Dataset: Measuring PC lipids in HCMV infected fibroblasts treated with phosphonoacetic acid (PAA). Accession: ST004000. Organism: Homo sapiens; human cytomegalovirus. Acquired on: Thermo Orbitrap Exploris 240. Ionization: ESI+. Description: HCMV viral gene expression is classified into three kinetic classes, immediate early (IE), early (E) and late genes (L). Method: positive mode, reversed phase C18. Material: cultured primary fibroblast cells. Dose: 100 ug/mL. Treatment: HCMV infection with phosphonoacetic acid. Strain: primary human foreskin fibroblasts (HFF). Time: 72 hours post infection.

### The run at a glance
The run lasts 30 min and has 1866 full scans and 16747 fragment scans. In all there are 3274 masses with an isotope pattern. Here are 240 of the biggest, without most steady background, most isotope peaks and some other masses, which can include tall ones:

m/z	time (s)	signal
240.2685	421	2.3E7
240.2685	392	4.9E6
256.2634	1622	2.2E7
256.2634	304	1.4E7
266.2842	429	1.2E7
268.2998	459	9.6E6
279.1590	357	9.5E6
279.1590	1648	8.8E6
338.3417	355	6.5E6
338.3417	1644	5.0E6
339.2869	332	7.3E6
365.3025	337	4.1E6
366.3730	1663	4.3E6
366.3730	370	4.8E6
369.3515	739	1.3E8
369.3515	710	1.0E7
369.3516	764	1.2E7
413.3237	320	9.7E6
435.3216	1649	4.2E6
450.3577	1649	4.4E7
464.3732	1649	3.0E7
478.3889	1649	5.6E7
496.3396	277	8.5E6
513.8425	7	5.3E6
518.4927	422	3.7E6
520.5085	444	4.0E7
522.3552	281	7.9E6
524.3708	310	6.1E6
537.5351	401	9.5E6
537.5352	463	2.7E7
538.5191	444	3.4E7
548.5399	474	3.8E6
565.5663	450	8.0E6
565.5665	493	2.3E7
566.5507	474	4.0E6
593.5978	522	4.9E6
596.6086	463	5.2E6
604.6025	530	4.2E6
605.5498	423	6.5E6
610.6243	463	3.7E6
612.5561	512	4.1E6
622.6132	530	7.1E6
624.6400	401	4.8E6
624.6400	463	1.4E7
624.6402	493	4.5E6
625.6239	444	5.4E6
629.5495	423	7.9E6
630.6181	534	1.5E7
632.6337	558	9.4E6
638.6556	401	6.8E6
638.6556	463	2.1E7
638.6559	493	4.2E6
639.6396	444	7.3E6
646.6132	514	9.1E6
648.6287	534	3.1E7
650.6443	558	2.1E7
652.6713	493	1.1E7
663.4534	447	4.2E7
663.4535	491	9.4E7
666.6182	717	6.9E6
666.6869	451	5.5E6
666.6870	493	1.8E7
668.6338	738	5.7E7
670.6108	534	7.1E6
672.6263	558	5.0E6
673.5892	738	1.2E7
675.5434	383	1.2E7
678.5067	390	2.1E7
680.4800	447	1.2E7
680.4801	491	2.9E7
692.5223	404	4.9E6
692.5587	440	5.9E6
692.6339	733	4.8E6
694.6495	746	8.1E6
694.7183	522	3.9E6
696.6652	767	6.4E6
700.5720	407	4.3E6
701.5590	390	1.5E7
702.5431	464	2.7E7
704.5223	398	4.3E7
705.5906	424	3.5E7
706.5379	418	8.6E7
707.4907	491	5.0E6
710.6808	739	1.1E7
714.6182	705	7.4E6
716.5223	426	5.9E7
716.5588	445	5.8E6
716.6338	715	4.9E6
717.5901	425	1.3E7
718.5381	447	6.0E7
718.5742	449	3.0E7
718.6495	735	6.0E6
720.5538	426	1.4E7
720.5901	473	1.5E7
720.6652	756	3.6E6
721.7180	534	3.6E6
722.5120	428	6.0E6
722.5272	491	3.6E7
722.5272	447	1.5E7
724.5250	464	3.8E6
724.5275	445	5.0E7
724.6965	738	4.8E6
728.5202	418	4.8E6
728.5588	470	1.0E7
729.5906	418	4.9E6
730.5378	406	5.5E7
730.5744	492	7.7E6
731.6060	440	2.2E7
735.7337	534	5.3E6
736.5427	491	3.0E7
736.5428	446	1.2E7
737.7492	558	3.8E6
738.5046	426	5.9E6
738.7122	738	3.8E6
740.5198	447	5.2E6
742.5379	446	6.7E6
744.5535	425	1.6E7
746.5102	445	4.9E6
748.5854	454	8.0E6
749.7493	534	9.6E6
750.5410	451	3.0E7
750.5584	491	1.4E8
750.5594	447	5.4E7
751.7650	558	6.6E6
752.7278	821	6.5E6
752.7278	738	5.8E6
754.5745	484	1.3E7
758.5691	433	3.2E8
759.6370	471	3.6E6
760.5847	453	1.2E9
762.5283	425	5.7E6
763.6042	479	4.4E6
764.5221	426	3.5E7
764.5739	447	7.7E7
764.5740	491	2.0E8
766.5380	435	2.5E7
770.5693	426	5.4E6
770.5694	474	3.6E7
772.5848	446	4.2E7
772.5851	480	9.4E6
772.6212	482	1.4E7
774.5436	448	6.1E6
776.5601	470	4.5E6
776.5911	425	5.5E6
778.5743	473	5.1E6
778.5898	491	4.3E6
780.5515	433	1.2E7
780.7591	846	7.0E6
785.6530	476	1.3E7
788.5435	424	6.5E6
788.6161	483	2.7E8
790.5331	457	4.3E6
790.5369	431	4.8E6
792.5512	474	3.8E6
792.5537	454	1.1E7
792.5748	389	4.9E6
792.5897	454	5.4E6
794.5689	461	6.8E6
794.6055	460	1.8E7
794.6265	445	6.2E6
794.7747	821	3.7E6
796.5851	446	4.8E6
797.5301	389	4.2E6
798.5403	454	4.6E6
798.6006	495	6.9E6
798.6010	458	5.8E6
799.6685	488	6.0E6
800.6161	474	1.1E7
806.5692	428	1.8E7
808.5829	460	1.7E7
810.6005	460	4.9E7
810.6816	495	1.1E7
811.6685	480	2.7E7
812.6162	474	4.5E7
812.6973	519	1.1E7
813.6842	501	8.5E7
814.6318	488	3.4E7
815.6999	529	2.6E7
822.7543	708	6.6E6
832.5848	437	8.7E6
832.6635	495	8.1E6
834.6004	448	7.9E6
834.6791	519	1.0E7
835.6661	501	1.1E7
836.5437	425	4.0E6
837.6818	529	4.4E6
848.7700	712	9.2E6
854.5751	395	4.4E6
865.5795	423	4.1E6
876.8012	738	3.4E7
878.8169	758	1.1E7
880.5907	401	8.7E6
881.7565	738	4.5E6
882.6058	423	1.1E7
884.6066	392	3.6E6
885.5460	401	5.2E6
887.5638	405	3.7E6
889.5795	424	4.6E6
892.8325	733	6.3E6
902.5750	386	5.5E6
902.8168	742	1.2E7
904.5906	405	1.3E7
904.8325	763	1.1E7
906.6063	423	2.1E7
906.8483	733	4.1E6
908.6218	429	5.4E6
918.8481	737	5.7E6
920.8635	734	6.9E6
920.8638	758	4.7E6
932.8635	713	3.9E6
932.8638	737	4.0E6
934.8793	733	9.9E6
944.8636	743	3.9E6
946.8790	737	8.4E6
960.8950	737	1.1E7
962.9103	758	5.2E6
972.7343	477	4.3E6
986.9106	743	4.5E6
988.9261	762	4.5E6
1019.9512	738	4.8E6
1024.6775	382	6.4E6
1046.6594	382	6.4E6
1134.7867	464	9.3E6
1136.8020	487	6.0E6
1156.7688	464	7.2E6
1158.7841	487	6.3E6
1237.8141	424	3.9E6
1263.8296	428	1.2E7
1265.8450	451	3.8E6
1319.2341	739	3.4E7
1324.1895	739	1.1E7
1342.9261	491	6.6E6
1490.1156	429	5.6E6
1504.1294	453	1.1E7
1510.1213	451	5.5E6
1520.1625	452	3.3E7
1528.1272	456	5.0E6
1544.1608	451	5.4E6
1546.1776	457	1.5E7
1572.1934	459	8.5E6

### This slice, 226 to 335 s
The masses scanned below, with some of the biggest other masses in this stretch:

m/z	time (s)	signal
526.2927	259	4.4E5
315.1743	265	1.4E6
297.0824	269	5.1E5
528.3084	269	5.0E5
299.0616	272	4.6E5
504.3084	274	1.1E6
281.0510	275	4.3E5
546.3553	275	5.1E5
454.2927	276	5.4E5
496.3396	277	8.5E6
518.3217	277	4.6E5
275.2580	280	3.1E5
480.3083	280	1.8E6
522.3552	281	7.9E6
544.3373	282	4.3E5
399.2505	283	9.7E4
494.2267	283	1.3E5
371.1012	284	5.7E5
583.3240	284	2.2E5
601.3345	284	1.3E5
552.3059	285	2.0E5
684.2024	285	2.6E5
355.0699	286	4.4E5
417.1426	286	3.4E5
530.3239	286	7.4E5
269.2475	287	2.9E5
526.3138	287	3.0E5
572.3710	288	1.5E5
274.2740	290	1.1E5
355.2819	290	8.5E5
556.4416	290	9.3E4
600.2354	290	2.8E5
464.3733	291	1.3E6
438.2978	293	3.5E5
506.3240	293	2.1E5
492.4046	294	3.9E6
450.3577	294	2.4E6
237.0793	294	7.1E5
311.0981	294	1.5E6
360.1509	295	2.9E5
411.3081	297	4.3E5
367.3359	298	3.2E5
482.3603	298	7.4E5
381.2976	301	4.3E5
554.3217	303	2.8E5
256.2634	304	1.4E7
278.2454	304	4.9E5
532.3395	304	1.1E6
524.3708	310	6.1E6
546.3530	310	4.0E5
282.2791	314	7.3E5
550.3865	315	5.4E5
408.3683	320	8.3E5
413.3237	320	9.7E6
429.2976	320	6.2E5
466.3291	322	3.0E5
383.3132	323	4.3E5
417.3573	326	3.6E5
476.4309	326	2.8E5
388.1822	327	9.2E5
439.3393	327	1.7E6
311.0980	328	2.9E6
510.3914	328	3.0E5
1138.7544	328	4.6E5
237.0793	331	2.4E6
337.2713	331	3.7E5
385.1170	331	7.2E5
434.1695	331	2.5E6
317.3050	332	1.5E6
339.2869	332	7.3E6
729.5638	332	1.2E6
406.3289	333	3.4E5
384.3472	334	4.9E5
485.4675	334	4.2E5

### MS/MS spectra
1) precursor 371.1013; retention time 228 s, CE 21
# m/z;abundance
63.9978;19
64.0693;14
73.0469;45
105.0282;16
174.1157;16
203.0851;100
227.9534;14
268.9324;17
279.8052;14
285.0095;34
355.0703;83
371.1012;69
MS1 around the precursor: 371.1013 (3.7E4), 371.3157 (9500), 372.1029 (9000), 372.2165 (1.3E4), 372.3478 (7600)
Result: Likely siloxane background ion. Confidence 0.95.

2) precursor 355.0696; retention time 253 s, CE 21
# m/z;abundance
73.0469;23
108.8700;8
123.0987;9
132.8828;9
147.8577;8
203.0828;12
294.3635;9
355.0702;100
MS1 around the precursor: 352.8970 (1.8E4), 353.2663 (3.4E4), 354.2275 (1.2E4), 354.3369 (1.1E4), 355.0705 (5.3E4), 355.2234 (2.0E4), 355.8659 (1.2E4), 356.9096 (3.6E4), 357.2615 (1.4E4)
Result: Likely siloxane background ion. This scan alone may not settle the call. Confidence 0.93.

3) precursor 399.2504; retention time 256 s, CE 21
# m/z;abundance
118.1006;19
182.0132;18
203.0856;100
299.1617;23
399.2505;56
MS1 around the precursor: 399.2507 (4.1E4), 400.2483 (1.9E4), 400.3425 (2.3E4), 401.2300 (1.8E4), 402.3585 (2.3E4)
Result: Ion formula probably C18H40O7P+. This scan alone may not settle the call.

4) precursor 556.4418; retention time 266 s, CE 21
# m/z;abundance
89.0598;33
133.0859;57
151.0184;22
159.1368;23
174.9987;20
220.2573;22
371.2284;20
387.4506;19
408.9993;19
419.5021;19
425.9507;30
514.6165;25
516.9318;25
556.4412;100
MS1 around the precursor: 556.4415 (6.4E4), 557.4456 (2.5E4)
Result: [M+NH4]+ of C28H58O9; a weak lead is Octaethylene glycol monododecyl ether, CCCCCCCCCCCCOCCOCCOCCOCCOCCOCCOCCOCCO or something close to it.

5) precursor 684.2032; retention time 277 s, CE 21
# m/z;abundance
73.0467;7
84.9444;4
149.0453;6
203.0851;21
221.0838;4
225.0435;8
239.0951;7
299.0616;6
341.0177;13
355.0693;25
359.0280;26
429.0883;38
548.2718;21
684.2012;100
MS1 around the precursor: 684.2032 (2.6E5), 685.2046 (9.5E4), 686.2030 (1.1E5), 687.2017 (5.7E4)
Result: Likely siloxane background ion. Confidence 0.95.

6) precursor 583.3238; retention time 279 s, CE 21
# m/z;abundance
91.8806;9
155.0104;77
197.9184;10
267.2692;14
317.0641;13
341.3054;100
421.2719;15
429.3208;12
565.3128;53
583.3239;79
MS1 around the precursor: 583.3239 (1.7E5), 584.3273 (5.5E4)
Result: Likely the lipid LPI 18:0 (C27H53O12P, [M+H-H2O]+). Confidence 0.83.
Peaks:
  m/z 583.3239 C27H52O11P+ precursor
  m/z 565.3128 C27H50O10P+ (H2O lost)
  m/z 429.3208 C24H45O6+
  m/z 421.2719 C21H42O6P+
  m/z 341.3054 C21H41O3+
  m/z 317.0641 C9H18O10P+
  m/z 267.2692 C18H35O+
  m/z 155.0104 C3H8O5P+

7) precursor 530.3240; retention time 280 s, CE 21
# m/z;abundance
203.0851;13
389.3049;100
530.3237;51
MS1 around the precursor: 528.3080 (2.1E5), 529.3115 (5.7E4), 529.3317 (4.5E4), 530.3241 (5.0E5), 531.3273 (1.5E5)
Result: [M+H]+ of LPE 22:4, C27H48NO7P (rule-based lipid annotation).
Peaks:
  m/z 530.3237 C27H49NO7P+ precursor
  m/z 389.3049 C25H41O3+
  m/z 203.0851 C16H11+

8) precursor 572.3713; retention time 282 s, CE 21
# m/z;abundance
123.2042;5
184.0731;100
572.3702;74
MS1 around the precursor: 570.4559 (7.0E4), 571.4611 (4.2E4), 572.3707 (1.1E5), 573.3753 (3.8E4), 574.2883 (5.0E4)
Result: Ion formula probably C30H55NO7P+. This scan alone may not settle the call. Confidence 0.72.
Peaks:
  m/z 572.3702 C30H55NO7P+ precursor
  m/z 184.0731 C5H15NO4P+

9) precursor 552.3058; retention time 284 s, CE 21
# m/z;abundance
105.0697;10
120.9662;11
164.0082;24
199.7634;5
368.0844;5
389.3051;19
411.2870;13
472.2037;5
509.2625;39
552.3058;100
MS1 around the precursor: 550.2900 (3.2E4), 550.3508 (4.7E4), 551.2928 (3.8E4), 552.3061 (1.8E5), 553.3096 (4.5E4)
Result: Comes out with scan 7, and together they fit one molecule, C27H48NO7P, as [M+H]+ there and [M+Na]+ here. Likely the lipid LPE 22:4 (C27H48NO7P, [M+Na]+). Confidence 0.89.
Peaks:
  m/z 552.3058 C27H48NNaO7P+ precursor
  m/z 509.2625 C25H43NaO7P+ (C2H5N lost)
  m/z 389.3051 C25H41O3+
  m/z 164.0082 C2H8NNaO4P+
  m/z 105.0697 C8H9+

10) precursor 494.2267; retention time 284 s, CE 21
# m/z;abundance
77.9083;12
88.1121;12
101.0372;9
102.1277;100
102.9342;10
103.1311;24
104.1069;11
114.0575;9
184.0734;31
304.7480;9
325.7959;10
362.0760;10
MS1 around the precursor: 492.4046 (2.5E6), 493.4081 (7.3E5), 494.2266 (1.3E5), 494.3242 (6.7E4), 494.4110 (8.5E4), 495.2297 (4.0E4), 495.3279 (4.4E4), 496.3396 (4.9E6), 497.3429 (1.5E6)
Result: Not annotated. The spectrum may be mixed.

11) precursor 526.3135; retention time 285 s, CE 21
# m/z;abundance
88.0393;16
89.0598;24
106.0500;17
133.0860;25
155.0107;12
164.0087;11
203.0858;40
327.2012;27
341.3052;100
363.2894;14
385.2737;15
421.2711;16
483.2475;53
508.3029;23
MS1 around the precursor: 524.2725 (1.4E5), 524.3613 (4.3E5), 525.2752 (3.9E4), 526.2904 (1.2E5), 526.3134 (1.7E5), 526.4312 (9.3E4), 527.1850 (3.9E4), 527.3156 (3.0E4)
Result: Lipid LPS 18:0 (C24H48NO9P, [M+H]+); chains and positions are not fixed. Confidence 0.90.
Peaks:
  m/z 508.3029 C24H47NO8P+ (H2O lost)
  m/z 421.2711 C21H42O6P+
  m/z 363.2894 C23H39O3+
  m/z 341.3052 C21H41O3+
  m/z 203.0858 C16H11+
  m/z 155.0107 C3H8O5P+
  m/z 133.0860 C6H13O3+
  m/z 106.0500 C3H8NO3+
  m/z 89.0598 C4H9O2+
  m/z 88.0393 C3H6NO2+

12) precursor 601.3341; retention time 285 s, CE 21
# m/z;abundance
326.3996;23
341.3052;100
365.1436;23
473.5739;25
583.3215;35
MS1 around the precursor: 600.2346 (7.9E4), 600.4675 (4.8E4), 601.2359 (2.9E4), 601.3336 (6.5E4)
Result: A weak lead: LPI 18:0, C27H53O12P, [M+H]+.

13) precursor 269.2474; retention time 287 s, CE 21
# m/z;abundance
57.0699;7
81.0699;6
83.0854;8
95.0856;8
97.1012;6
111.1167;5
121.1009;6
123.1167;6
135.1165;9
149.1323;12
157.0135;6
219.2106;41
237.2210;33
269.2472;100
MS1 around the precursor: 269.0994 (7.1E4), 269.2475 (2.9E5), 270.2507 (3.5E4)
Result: Ion formula C17H33O2+; adduct and structure open. Confidence 1.00. Likely class: Fatty Acyls.
Peaks:
  m/z 269.2472 C17H33O2+ precursor
  m/z 237.2210 C16H29O+ (CH4O lost)
  m/z 219.2106 C16H27+
  m/z 135.1165 C10H15+
  m/z 123.1167 C9H15+
  m/z 121.1009 C9H13+
  m/z 111.1167 C8H15+
  m/z 97.1012 C7H13+
  m/z 95.0856 C7H11+
  m/z 83.0854 C6H11+
  m/z 81.0699 C6H9+
  m/z 57.0699 C4H9+

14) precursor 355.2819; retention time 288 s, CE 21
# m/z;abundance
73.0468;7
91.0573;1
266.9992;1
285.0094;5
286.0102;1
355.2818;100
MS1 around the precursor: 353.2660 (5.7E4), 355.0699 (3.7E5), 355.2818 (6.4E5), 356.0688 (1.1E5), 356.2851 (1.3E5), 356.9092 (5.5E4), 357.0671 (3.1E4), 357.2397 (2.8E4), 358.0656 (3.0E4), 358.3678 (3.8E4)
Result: Likely siloxane background ion. Confidence 0.95.

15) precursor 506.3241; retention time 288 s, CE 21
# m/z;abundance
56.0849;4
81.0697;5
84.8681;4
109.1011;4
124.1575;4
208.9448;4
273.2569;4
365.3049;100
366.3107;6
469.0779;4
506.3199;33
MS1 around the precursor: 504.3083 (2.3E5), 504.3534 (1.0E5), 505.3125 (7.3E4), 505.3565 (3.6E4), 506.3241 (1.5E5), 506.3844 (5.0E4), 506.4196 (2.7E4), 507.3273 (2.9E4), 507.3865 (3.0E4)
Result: LPE 20:2, C25H48NO7P, [M+H]+; lysophosphatidylethanolamine by its class-specific fragments.
Peaks:
  m/z 506.3199 C25H49NO7P+ precursor
  m/z 365.3049 C23H41O3+
  m/z 109.1011 C8H13+
  m/z 81.0697 C6H9+

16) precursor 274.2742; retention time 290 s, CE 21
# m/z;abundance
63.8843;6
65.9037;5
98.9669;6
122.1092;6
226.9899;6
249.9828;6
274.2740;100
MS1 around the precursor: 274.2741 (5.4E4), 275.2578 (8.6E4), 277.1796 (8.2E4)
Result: [M+NH4]+ of C16H32O2; a weak lead is Palmitic acid, CCCCCCCCCCCCCCCC(=O)O or something close to it.

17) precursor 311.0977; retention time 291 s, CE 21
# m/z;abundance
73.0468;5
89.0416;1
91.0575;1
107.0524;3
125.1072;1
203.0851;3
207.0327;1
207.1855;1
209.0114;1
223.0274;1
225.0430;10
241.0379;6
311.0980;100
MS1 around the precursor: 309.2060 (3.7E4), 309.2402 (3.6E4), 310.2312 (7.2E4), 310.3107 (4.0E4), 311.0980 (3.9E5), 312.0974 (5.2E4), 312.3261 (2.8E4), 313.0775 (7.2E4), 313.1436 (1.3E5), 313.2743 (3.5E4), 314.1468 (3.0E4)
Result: Likely siloxane background ion. Confidence 0.95.

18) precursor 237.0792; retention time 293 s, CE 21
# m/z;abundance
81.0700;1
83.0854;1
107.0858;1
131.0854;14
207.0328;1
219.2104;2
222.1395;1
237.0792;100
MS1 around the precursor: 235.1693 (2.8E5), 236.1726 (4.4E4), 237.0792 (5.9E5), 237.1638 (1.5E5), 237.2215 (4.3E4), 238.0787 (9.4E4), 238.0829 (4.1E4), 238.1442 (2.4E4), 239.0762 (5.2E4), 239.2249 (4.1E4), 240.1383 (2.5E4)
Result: No confident match or formula.

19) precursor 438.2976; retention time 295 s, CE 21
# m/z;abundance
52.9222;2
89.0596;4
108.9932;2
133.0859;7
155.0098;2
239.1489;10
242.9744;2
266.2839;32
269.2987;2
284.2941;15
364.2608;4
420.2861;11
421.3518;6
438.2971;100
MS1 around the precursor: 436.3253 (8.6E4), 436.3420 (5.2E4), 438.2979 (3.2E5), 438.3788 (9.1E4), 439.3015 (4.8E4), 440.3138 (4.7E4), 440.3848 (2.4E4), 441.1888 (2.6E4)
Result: Lipid LPE O-16:1 (C21H44NO6P, [M+H]+); chains and positions are not fixed. Confidence 0.93.
Peaks:
  m/z 438.2971 C21H45NO6P+ precursor
  m/z 420.2861 C21H43NO5P+ (H2O lost)
  m/z 364.2608 C18H39NO4P+ (C3H6O2 lost)
  m/z 284.2941 C18H38NO+
  m/z 266.2839 C18H36N+
  m/z 155.0098 C3H8O5P+

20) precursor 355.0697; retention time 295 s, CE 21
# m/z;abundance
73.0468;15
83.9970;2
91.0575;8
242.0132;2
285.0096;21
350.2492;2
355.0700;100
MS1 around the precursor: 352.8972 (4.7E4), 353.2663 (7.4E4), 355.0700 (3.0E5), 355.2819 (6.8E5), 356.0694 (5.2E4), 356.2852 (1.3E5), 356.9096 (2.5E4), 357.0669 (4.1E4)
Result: Likely siloxane background ion. Confidence 0.95. The spectrum may be mixed.

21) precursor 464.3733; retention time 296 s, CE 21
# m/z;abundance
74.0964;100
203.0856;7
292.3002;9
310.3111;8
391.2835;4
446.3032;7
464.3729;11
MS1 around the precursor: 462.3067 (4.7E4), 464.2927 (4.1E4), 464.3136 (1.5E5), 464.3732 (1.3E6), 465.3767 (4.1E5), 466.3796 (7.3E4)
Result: Ion formula probably C28H50NO4+. Confidence 0.78.
Peaks:
  m/z 464.3729 C28H50NO4+ precursor
  m/z 310.3111 C20H40NO+
  m/z 292.3002 C20H38N+
  m/z 74.0964 C4H12N+

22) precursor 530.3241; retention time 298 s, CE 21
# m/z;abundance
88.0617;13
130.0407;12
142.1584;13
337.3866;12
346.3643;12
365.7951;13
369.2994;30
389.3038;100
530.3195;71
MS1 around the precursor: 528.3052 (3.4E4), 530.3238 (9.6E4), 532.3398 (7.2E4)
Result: Level 3: LPE 22:4 | C27H48NO7P | [M+H]+.
Peaks:
  m/z 530.3195 C27H49NO7P+ precursor
  m/z 389.3038 C25H41O3+
  m/z 369.2994 C22H41O4+
  m/z 142.1584 C9H20N+

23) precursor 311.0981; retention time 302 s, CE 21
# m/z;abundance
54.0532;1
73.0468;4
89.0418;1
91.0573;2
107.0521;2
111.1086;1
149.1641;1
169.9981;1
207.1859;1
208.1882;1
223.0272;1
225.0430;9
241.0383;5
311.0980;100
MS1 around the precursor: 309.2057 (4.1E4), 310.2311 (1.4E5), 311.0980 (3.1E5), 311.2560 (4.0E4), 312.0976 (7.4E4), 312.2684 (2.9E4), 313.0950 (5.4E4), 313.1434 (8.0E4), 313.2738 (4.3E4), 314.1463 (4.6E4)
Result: Likely siloxane background ion. Confidence 0.95.

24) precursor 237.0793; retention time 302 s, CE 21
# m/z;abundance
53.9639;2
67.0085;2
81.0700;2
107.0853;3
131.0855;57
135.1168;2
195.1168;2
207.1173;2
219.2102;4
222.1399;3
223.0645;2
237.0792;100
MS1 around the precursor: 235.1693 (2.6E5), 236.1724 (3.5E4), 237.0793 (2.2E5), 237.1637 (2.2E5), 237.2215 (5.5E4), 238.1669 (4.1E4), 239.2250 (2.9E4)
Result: Tentative formulas, best first: C12H14ClN2O+ 0.12. The spectrum may be mixed.

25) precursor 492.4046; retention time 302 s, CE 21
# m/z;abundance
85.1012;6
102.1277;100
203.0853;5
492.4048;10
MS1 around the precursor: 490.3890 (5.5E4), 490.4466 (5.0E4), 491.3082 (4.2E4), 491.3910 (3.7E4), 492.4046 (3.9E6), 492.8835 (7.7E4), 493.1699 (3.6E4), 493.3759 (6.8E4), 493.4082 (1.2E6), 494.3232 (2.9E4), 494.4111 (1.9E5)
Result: [M+H]+ of C30H53NO4; a weak lead is CCCCCCNC(=O)CCC(C)C1CCC2C3C(O)CC4CC(O)CCC4(C)C3CC(O)C12C or something close to it. Confidence 0.62.
Ranked candidates for C30H53NO4 [M+H]+:
  CCCCCCNC(=O)CCC(C)C1CCC2C3C(O)CC4CC(O)CCC4(C)C3CC(O)C12C (0.24)
  CCCCCCNC(=O)CCC(C)C1CCC2C3C(O)C(O)C4CC(O)CCC4(C)C3CCC12C (in silico) (0.04)
  something else (0.72)
Peaks:
  m/z 492.4048 C30H54NO4+ precursor
  m/z 102.1277 C6H16N+
  m/z 85.1012 C6H13+

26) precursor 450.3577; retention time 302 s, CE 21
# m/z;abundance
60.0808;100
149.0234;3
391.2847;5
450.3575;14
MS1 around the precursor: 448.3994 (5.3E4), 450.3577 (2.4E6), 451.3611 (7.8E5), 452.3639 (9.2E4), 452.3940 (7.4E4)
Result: Ion formula C27H48NO4+; adduct and structure open. Confidence 0.97.
Peaks:
  m/z 450.3575 C27H48NO4+ precursor
  m/z 391.2847 C24H39O4+ (C3H9N lost)
  m/z 60.0808 C3H10N+

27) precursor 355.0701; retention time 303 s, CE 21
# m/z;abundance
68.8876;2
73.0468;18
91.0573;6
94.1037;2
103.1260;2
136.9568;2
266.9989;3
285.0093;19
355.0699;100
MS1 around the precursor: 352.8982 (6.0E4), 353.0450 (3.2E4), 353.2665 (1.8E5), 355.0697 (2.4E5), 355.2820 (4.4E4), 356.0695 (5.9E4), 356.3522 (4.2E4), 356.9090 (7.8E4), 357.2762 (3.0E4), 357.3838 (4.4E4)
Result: Likely siloxane background ion. Confidence 0.95.

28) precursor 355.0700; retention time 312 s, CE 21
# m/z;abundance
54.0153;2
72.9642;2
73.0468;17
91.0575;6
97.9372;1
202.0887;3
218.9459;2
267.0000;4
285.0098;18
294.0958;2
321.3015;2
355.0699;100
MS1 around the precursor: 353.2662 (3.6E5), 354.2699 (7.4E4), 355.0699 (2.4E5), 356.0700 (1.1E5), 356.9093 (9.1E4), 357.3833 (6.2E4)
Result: Likely siloxane background ion. Confidence 0.95.

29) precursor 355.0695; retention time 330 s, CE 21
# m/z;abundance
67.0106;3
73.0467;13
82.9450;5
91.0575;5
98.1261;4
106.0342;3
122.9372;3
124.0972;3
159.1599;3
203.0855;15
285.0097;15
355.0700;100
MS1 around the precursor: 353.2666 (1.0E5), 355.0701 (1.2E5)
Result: Likely siloxane background ion. Confidence 0.95.

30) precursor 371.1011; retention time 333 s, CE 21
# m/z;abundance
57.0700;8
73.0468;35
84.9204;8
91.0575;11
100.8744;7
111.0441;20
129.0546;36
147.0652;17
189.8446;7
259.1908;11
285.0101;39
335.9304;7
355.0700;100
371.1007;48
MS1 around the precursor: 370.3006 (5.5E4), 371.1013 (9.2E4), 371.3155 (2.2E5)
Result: Likely siloxane background ion. Confidence 0.95. The spectrum may be mixed.

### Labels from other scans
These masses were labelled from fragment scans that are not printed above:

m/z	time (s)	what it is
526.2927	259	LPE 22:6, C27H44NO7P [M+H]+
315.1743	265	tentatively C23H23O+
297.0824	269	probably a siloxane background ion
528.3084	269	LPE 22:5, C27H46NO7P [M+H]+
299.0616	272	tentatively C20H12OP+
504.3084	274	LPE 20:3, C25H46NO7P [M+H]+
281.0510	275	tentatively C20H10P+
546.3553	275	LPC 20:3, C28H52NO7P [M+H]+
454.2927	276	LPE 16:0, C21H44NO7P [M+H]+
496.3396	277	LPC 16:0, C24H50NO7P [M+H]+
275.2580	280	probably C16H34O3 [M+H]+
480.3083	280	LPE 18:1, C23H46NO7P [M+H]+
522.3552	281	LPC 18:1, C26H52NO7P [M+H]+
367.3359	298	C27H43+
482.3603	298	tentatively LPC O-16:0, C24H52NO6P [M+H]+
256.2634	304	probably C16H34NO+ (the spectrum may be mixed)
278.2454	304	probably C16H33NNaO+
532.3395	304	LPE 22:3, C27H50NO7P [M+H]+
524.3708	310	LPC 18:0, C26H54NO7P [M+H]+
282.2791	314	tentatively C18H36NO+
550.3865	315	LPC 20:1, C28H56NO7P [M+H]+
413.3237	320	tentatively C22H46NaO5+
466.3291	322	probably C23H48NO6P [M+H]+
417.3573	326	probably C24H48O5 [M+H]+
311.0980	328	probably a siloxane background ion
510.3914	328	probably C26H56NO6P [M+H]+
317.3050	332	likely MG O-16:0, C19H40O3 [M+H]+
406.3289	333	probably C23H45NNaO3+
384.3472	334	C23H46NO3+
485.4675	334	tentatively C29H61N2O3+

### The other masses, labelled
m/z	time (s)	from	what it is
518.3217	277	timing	probably [M+Na]+ of the molecule that gives 496.3396 (LPC 16:0)
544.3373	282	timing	probably [M+Na]+ of the molecule that gives 522.3552 (LPC 18:1)
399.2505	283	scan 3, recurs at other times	tentatively C18H40O7P+ (perhaps background, or a peak's tail)
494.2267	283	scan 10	unlabelled
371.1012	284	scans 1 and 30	probably a siloxane background ion
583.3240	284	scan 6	likely LPI 18:0, C27H53O12P [M+H-H2O]+
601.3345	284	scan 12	tentatively LPI 18:0, C27H53O12P [M+H]+
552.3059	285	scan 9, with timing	probably [M+Na]+ of the molecule that gives 530.3239 (LPE 22:4)
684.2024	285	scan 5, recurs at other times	probably a siloxane background ion (perhaps background, or a peak's tail)
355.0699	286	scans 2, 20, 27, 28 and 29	probably a siloxane background ion
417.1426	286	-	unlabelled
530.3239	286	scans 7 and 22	LPE 22:4, C27H48NO7P [M+H]+
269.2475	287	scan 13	C17H33O2+
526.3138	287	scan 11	LPS 18:0, C24H48NO9P [M+H]+
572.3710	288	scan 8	tentatively C30H55NO7P+
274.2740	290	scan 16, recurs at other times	tentatively Palmitic acid or an isomer, C16H32O2 [M+NH4]+ (perhaps background, or a peak's tail)
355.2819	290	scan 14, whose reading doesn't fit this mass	unlabelled
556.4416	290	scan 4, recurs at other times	tentatively Octaethylene glycol monododecyl ether or an isomer, C28H58O9 [M+NH4]+, usually a lab contaminant (perhaps background, or a peak's tail)
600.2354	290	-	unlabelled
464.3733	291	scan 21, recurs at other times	tentatively C28H50NO4+ (perhaps background, or a peak's tail)
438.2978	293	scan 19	LPE O-16:1, C21H44NO6P [M+H]+
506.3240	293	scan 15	LPE 20:2, C25H48NO7P [M+H]+
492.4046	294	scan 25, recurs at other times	tentatively CCCCCCNC(=O)CCC(C)C1CCC2C3C(O)CC4CC(O)CCC4(C)C3CC(O)C12C or an isomer, C30H53NO4 [M+H]+ (perhaps background, or a peak's tail)
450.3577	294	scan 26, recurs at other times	C27H48NO4+ (perhaps background, or a peak's tail)
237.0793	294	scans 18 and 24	unlabelled
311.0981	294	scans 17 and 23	probably a siloxane background ion
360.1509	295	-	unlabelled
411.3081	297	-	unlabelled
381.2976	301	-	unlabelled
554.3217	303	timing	probably [M+Na]+ of the molecule that gives 532.3395 (LPE 22:3)
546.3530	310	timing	probably [M+Na]+ of the molecule that gives 524.3708 (LPC 18:0)
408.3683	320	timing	probably [M+NH4]+ of the molecule that gives 413.3237 (tentatively C22H46O5)
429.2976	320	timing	probably [M+K]+ of the molecule that gives 413.3237 (tentatively C22H46O5)
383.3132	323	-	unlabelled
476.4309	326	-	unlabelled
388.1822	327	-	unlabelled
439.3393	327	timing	probably [M+Na]+ of the molecule that gives 417.3573 (C24H48O5)
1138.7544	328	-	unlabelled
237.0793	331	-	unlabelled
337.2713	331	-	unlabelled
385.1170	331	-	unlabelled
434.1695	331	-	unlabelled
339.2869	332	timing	probably [M+Na]+ of the molecule that gives 317.3050 (likely MG O-16:0)
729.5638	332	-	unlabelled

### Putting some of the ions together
- At 277 s, 2 masses probably come from one molecule, LPC 16:0 (C24H50NO7P): 496.3396 [M+H]+ and 518.3217 [M+Na]+.
- At 281 s, 2 masses probably come from one molecule, LPC 18:1 (C26H52NO7P): 522.3552 [M+H]+ and 544.3373 [M+Na]+.
- At 286 s, 2 masses probably come from one molecule, LPE 22:4 (C27H48NO7P): 530.3239 [M+H]+ and 552.3059 [M+Na]+.
- At 304 s, 2 masses probably come from one molecule, LPE 22:3 (C27H50NO7P): 532.3395 [M+H]+ and 554.3217 [M+Na]+.
- At 310 s, 2 masses probably come from one molecule, LPC 18:0 (C26H54NO7P): 524.3708 [M+H]+ and 546.3530 [M+Na]+.
- At 320 s, 3 masses probably come from one molecule, C22H46O5: 413.3237 [M+Na]+, 408.3683 [M+NH4]+ and 429.2976 [M+K]+.
- At 326 s, 2 masses probably come from one molecule, C24H48O5: 417.3573 [M+H]+ and 439.3393 [M+Na]+.
- At 332 s, 2 masses probably come from one molecule, likely MG O-16:0 (C19H40O3): 317.3050 [M+H]+ and 339.2869 [M+Na]+.